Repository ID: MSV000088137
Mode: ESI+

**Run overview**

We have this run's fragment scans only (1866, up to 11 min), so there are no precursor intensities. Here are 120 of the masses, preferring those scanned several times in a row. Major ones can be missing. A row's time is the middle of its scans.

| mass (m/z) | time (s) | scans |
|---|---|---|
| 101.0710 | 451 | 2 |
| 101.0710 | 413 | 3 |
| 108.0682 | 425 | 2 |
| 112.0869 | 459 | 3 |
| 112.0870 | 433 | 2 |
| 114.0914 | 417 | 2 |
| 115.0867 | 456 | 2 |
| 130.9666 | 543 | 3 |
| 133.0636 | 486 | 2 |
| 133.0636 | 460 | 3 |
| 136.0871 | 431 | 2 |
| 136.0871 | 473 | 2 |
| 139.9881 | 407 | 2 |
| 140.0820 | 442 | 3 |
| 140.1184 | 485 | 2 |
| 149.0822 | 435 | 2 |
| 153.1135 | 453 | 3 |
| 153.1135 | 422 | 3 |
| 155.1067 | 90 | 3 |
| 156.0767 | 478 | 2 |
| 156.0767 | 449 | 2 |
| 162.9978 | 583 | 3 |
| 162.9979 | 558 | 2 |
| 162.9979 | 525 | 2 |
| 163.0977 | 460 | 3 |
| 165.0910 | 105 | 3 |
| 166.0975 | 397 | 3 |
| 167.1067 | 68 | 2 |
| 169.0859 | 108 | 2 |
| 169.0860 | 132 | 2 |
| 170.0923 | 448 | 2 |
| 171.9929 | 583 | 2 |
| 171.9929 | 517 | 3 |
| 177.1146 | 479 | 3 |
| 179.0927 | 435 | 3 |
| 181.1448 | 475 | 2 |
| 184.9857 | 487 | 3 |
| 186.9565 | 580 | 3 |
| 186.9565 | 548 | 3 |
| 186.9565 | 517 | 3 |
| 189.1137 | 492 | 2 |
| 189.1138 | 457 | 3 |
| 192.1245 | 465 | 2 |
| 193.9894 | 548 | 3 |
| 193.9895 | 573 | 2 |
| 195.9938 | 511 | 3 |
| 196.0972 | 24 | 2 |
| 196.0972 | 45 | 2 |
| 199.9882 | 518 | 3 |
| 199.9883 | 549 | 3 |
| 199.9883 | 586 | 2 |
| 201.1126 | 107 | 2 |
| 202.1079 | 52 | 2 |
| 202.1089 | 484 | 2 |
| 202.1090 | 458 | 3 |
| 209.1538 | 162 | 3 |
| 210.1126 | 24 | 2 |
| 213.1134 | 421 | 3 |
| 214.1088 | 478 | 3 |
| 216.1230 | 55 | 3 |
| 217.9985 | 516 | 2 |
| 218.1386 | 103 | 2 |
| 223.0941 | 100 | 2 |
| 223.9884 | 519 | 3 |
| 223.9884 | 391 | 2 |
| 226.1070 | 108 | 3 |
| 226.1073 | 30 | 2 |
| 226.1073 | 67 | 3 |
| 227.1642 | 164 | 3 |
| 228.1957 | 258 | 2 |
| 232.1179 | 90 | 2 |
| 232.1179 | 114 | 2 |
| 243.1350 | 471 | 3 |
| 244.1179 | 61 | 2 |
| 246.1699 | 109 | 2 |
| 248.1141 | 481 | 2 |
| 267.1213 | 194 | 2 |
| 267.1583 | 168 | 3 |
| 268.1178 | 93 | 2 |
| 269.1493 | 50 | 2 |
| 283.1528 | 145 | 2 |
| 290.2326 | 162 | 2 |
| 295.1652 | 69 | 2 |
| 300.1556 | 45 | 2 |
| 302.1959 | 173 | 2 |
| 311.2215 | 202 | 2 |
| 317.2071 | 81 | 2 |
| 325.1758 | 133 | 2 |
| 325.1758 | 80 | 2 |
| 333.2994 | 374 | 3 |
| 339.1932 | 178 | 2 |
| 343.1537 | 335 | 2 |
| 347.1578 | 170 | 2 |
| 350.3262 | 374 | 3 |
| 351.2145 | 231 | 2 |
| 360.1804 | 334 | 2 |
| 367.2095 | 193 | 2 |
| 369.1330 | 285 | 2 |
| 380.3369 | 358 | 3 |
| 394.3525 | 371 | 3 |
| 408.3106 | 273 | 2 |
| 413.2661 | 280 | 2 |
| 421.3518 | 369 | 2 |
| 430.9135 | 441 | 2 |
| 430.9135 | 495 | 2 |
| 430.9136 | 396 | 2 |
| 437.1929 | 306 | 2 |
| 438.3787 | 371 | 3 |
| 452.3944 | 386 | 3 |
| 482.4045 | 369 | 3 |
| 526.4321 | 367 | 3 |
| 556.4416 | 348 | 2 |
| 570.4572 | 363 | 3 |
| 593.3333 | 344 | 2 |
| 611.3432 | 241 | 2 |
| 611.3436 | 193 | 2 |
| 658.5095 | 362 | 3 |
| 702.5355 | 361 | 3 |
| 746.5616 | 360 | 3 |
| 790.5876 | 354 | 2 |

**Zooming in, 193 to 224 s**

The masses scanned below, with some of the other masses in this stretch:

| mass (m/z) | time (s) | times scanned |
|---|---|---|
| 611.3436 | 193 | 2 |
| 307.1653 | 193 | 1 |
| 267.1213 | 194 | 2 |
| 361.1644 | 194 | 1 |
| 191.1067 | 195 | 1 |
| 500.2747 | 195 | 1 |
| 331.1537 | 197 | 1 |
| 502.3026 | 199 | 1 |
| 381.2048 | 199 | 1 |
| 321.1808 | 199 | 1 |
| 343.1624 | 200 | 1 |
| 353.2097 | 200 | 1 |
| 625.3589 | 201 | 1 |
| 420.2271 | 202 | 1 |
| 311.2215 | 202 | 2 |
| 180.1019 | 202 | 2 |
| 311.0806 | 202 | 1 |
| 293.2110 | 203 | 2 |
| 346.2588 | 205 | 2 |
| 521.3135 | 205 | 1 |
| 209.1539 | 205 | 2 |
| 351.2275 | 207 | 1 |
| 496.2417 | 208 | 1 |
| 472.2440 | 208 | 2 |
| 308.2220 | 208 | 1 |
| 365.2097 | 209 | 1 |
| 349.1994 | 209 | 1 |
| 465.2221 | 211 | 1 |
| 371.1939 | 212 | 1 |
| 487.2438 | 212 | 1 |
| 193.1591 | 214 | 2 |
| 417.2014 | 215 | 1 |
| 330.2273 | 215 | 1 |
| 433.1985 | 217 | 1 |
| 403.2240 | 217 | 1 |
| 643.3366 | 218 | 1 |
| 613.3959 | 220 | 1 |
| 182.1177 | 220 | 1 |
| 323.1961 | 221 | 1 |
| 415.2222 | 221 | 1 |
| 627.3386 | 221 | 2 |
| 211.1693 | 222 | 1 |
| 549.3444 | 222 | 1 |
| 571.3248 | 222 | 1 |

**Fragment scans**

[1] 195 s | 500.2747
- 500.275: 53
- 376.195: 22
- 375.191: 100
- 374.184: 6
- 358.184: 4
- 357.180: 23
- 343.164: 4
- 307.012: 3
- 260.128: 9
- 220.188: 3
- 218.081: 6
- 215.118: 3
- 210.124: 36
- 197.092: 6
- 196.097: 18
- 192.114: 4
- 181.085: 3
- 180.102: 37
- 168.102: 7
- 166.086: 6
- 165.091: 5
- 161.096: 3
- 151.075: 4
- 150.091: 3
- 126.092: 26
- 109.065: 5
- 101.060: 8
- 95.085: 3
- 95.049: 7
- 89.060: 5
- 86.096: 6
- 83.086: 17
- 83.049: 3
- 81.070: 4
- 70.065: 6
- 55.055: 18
By mass alone: 126.092 C7H12NO+, 101.060 C5H9O2+, 95.049 C6H7O+, 83.086 C6H11+, 55.055 C4H7+. Ranked ion formulas (unconfirmed): C27H38N3O6+, score 0.11.

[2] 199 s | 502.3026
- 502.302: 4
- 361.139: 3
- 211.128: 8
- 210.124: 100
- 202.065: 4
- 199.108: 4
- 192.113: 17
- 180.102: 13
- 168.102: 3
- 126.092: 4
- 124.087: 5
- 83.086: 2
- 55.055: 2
No confident match or formula.

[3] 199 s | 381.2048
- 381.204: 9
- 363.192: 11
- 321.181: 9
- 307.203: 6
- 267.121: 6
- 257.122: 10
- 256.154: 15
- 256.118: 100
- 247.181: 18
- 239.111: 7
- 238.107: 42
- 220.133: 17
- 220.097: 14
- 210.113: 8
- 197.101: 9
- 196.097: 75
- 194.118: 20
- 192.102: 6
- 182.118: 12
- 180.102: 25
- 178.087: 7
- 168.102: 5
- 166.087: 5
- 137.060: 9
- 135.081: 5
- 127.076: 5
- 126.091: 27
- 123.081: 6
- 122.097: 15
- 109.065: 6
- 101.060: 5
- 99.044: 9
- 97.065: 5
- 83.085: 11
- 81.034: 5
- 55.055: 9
By mass alone: 137.060 C8H9O2+, 126.091 C7H12NO+, 122.097 C8H12N+, 99.044 C5H7O2+, 83.085 C6H11+.

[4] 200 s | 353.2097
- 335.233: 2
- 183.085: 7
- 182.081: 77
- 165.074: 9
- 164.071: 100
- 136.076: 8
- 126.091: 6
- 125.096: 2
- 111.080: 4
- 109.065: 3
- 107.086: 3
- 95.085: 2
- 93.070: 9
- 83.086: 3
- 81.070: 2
By mass alone: 136.076 C8H10NO+, 126.091 C7H12NO+, 93.070 C7H9+.

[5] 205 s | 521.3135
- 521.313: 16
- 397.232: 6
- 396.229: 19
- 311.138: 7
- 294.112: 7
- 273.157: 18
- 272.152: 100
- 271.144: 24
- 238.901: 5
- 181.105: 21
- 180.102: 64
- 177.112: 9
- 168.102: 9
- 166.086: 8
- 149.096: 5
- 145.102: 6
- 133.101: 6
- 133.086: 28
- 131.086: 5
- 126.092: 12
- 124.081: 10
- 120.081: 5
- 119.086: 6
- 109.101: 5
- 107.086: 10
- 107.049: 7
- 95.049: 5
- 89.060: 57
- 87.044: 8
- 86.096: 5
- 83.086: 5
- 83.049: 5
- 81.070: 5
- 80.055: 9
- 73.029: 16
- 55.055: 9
By mass alone: 133.086 C6H13O3+, 126.092 C7H12NO+, 107.086 C8H11+, 89.060 C4H9O2+, 73.029 C3H5O2+. Often a marker: 133.086 (polyethylene glycol unit), 89.060 (polyethylene glycol unit); isomers are possible.

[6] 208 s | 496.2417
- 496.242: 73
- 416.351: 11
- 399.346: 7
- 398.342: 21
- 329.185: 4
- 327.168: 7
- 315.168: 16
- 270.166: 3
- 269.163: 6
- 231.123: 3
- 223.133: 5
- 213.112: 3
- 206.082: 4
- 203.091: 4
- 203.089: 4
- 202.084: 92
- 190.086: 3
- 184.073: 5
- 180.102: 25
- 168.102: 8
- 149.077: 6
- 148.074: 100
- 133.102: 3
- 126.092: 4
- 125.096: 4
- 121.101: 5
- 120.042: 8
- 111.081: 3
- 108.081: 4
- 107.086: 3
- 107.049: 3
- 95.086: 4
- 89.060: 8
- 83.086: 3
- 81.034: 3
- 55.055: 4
By mass alone: 168.102 C9H14NO2+, 89.060 C4H9O2+. Ranked ion formulas (unconfirmed): C25H35N3NaO6+, score 0.12.

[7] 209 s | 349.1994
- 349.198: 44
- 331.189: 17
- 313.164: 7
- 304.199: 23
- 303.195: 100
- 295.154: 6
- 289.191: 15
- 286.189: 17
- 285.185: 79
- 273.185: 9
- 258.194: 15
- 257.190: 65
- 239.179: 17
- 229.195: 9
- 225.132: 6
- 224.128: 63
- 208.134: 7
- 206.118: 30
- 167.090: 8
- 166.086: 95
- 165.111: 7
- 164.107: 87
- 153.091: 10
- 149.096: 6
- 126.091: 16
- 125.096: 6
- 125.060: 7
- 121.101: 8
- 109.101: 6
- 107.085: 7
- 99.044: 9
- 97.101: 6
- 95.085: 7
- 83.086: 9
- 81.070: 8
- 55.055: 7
Mass differences fit H2O to 331.189, CH2O2 to 303.195, CH2O2 + H2O to 285.185. Tentative composition C20H29O5+. This scan alone may not settle the call. Some main peaks are unassigned, so the spectrum may be mixed.

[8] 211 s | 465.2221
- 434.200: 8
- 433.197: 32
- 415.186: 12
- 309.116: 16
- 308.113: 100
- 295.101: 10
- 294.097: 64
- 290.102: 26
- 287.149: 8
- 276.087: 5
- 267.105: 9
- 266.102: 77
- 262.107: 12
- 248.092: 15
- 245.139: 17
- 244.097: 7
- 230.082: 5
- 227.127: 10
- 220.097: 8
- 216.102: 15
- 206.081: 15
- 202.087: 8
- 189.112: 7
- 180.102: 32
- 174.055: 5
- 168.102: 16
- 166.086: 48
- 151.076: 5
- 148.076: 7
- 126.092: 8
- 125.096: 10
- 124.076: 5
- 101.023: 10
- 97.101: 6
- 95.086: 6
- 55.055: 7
Mass differences fit CH4O to 433.197. By mass alone: 168.102 C9H14NO2+, 126.092 C7H12NO+, 125.096 C8H13O+, 101.023 C4H5O3+, 55.055 C4H7+.

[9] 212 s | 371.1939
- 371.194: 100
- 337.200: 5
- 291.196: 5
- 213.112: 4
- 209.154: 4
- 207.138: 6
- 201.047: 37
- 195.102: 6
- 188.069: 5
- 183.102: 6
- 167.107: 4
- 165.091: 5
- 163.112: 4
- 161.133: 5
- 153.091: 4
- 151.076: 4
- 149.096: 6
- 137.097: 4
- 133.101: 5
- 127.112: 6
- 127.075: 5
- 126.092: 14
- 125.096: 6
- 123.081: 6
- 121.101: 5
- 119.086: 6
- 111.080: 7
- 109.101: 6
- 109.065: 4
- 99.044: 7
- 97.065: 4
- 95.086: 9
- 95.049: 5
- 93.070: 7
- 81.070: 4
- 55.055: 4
By mass alone: 126.092 C7H12NO+, 111.080 C7H11O+, 99.044 C5H7O2+, 95.086 C7H11+, 93.070 C7H9+.

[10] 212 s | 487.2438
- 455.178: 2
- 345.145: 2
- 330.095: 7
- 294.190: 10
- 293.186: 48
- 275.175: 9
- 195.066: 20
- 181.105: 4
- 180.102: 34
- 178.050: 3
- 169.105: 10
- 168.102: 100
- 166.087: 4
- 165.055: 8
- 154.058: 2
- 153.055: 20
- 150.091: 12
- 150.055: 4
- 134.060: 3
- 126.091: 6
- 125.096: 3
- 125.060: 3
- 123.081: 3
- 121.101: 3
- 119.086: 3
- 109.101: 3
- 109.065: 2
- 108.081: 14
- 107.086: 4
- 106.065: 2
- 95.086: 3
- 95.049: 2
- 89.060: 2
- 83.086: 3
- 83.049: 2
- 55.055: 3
Ranked ion formulas (unconfirmed): C26H35N2O7+, score 0.57. Assuming C26H35N2O7+: assigned product ions: 293.186 C16H25N2O3+, 180.102 C10H14NO2+, 168.102 C9H14NO2+.

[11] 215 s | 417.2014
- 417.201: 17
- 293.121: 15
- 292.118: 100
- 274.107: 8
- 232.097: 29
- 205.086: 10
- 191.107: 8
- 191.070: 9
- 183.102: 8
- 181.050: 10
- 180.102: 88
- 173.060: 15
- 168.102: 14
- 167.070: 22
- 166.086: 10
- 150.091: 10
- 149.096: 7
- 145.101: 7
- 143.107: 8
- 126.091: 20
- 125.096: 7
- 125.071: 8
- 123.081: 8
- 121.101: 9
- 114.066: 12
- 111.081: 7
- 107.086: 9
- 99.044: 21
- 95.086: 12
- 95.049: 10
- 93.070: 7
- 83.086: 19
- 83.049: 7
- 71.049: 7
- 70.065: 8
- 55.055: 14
Tentative composition C22H29N2O6+. This scan alone may not settle the call. Confidence 0.71.

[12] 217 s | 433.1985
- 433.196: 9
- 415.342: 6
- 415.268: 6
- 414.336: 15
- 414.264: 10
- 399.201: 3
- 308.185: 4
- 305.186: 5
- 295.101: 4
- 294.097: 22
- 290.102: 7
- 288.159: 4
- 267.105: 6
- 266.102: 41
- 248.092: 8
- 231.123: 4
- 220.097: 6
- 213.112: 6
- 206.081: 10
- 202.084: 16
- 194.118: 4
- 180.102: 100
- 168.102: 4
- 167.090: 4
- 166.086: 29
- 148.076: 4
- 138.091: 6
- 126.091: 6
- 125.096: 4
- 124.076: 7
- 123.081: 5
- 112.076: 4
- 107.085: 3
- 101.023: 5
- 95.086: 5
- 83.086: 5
Fragment formulas: 294.097 C14H16NO6+, 266.102 C13H16NO5+, 248.092 C13H14NO4+, 206.081 C11H12NO3+, 180.102 C10H14NO2+, 166.086 C9H12NO2+. Ion C22H29N2O7+, likely [M+H]+ of C22H28N2O7; structure open. Confidence 0.76.

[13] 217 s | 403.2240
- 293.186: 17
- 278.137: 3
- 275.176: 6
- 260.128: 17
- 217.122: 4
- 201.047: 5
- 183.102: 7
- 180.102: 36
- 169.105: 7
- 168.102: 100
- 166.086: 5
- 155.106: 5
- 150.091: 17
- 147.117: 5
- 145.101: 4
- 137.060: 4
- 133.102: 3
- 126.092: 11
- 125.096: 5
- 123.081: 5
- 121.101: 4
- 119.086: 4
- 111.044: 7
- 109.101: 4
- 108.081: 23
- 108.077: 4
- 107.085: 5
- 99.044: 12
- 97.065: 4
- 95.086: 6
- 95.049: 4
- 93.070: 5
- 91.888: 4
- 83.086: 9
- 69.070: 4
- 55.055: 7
By mass alone: 150.091 C9H12NO+, 126.092 C7H12NO+, 108.081 C7H10N+, 99.044 C5H7O2+, 83.086 C6H11+. Ranked ion formulas (unconfirmed): C22H31N2O5+, score 0.10.

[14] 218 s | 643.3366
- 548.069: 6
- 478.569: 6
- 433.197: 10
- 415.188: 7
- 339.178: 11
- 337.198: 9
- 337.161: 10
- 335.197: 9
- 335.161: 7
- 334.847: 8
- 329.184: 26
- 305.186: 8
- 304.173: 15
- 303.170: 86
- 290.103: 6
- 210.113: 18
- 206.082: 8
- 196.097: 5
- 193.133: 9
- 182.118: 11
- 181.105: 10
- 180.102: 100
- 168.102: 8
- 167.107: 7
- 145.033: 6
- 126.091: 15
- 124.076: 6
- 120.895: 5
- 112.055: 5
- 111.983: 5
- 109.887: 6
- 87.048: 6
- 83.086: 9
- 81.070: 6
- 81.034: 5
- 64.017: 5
By mass alone: 126.091 C7H12NO+, 124.076 C7H10NO+, 83.086 C6H11+, 81.070 C6H9+, 81.034 C5H5O+. Ranked ion formulas (unconfirmed): C30H51N4O9S+, score 0.21.

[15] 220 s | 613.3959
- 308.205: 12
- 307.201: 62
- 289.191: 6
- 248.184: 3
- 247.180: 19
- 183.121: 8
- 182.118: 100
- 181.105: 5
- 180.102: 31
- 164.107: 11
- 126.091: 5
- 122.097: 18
Possibly a dimer of the ion at 307.201. By mass alone: 164.107 C10H14NO+, 126.091 C7H12NO+, 122.097 C8H12N+. Ranked ion formulas (unconfirmed): C34H53N4O6+, score 0.12.

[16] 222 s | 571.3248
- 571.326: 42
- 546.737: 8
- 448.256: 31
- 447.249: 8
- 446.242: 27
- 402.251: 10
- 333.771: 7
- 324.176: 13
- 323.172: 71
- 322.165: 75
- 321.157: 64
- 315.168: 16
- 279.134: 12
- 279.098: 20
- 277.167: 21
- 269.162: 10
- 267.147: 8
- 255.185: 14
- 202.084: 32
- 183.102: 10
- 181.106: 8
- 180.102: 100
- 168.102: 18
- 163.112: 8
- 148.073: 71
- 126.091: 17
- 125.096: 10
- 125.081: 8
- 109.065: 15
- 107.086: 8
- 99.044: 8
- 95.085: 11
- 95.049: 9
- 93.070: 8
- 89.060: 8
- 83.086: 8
Fragment formulas: 180.102 C10H14NO2+, 148.073 C7H11NNaO+. Tentative composition C32H44N4NaO4+. Confidence 0.66.

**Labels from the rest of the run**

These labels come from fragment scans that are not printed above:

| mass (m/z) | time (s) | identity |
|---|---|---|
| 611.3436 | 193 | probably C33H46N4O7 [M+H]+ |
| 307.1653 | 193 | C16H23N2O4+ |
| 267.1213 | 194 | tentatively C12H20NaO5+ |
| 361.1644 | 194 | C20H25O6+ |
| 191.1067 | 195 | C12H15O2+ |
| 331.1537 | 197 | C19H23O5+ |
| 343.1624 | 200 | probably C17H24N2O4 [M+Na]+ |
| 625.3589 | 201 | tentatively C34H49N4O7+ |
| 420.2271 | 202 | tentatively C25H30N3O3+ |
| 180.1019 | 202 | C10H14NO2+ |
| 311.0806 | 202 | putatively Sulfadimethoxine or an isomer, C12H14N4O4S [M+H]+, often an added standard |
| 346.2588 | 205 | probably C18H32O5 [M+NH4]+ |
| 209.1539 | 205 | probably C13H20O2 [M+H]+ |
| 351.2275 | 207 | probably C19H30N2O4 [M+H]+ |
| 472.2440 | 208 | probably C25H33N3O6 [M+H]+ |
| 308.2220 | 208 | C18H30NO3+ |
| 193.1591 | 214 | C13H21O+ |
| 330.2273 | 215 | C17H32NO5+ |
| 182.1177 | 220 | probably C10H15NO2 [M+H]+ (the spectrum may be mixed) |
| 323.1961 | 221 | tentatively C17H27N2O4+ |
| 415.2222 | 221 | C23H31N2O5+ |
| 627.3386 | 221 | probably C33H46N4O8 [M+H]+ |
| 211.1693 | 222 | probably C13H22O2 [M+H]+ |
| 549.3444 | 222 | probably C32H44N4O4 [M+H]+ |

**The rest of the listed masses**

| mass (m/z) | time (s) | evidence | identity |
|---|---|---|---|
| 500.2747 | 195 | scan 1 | not assigned |
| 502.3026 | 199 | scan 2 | not assigned |
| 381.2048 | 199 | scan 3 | not assigned |
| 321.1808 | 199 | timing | probably [M+H]+ of the molecule that gives 343.1624 (C17H24N2O4) |
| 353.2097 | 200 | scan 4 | not assigned |
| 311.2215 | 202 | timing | probably [M+H-H2O]+ of the molecule that gives 346.2588 (C18H32O5) |
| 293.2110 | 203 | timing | probably [M+H-2H2O]+ of the molecule that gives 346.2588 (C18H32O5) |
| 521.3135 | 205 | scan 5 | not assigned |
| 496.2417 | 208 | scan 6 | not assigned |
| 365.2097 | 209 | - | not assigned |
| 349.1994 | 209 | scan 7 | tentatively C20H29O5+ (the spectrum may be mixed) |
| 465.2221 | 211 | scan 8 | not assigned |
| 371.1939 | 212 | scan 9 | not assigned |
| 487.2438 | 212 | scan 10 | not assigned |
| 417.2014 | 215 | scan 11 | tentatively C22H29N2O6+ |
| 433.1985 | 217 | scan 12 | probably C22H28N2O7 [M+H]+ |
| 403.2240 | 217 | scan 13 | not assigned |
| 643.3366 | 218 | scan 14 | not assigned |
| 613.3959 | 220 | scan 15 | not assigned |
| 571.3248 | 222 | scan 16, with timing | probably [M+Na]+ of the molecule that gives 549.3444 (C32H44N4O4) |

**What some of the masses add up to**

- At 200 s, 2 masses probably come from one molecule, C17H24N2O4: 343.1624 [M+Na]+ and 321.1808 [M+H]+.
- At 205 s, 3 masses probably come from one molecule, C18H32O5: 346.2588 [M+NH4]+, 311.2215 [M+H-H2O]+ and 293.2110 [M+H-2H2O]+.
- At 222 s, 2 masses probably come from one molecule, C32H44N4O4: 549.3444 [M+H]+ and 571.3248 [M+Na]+.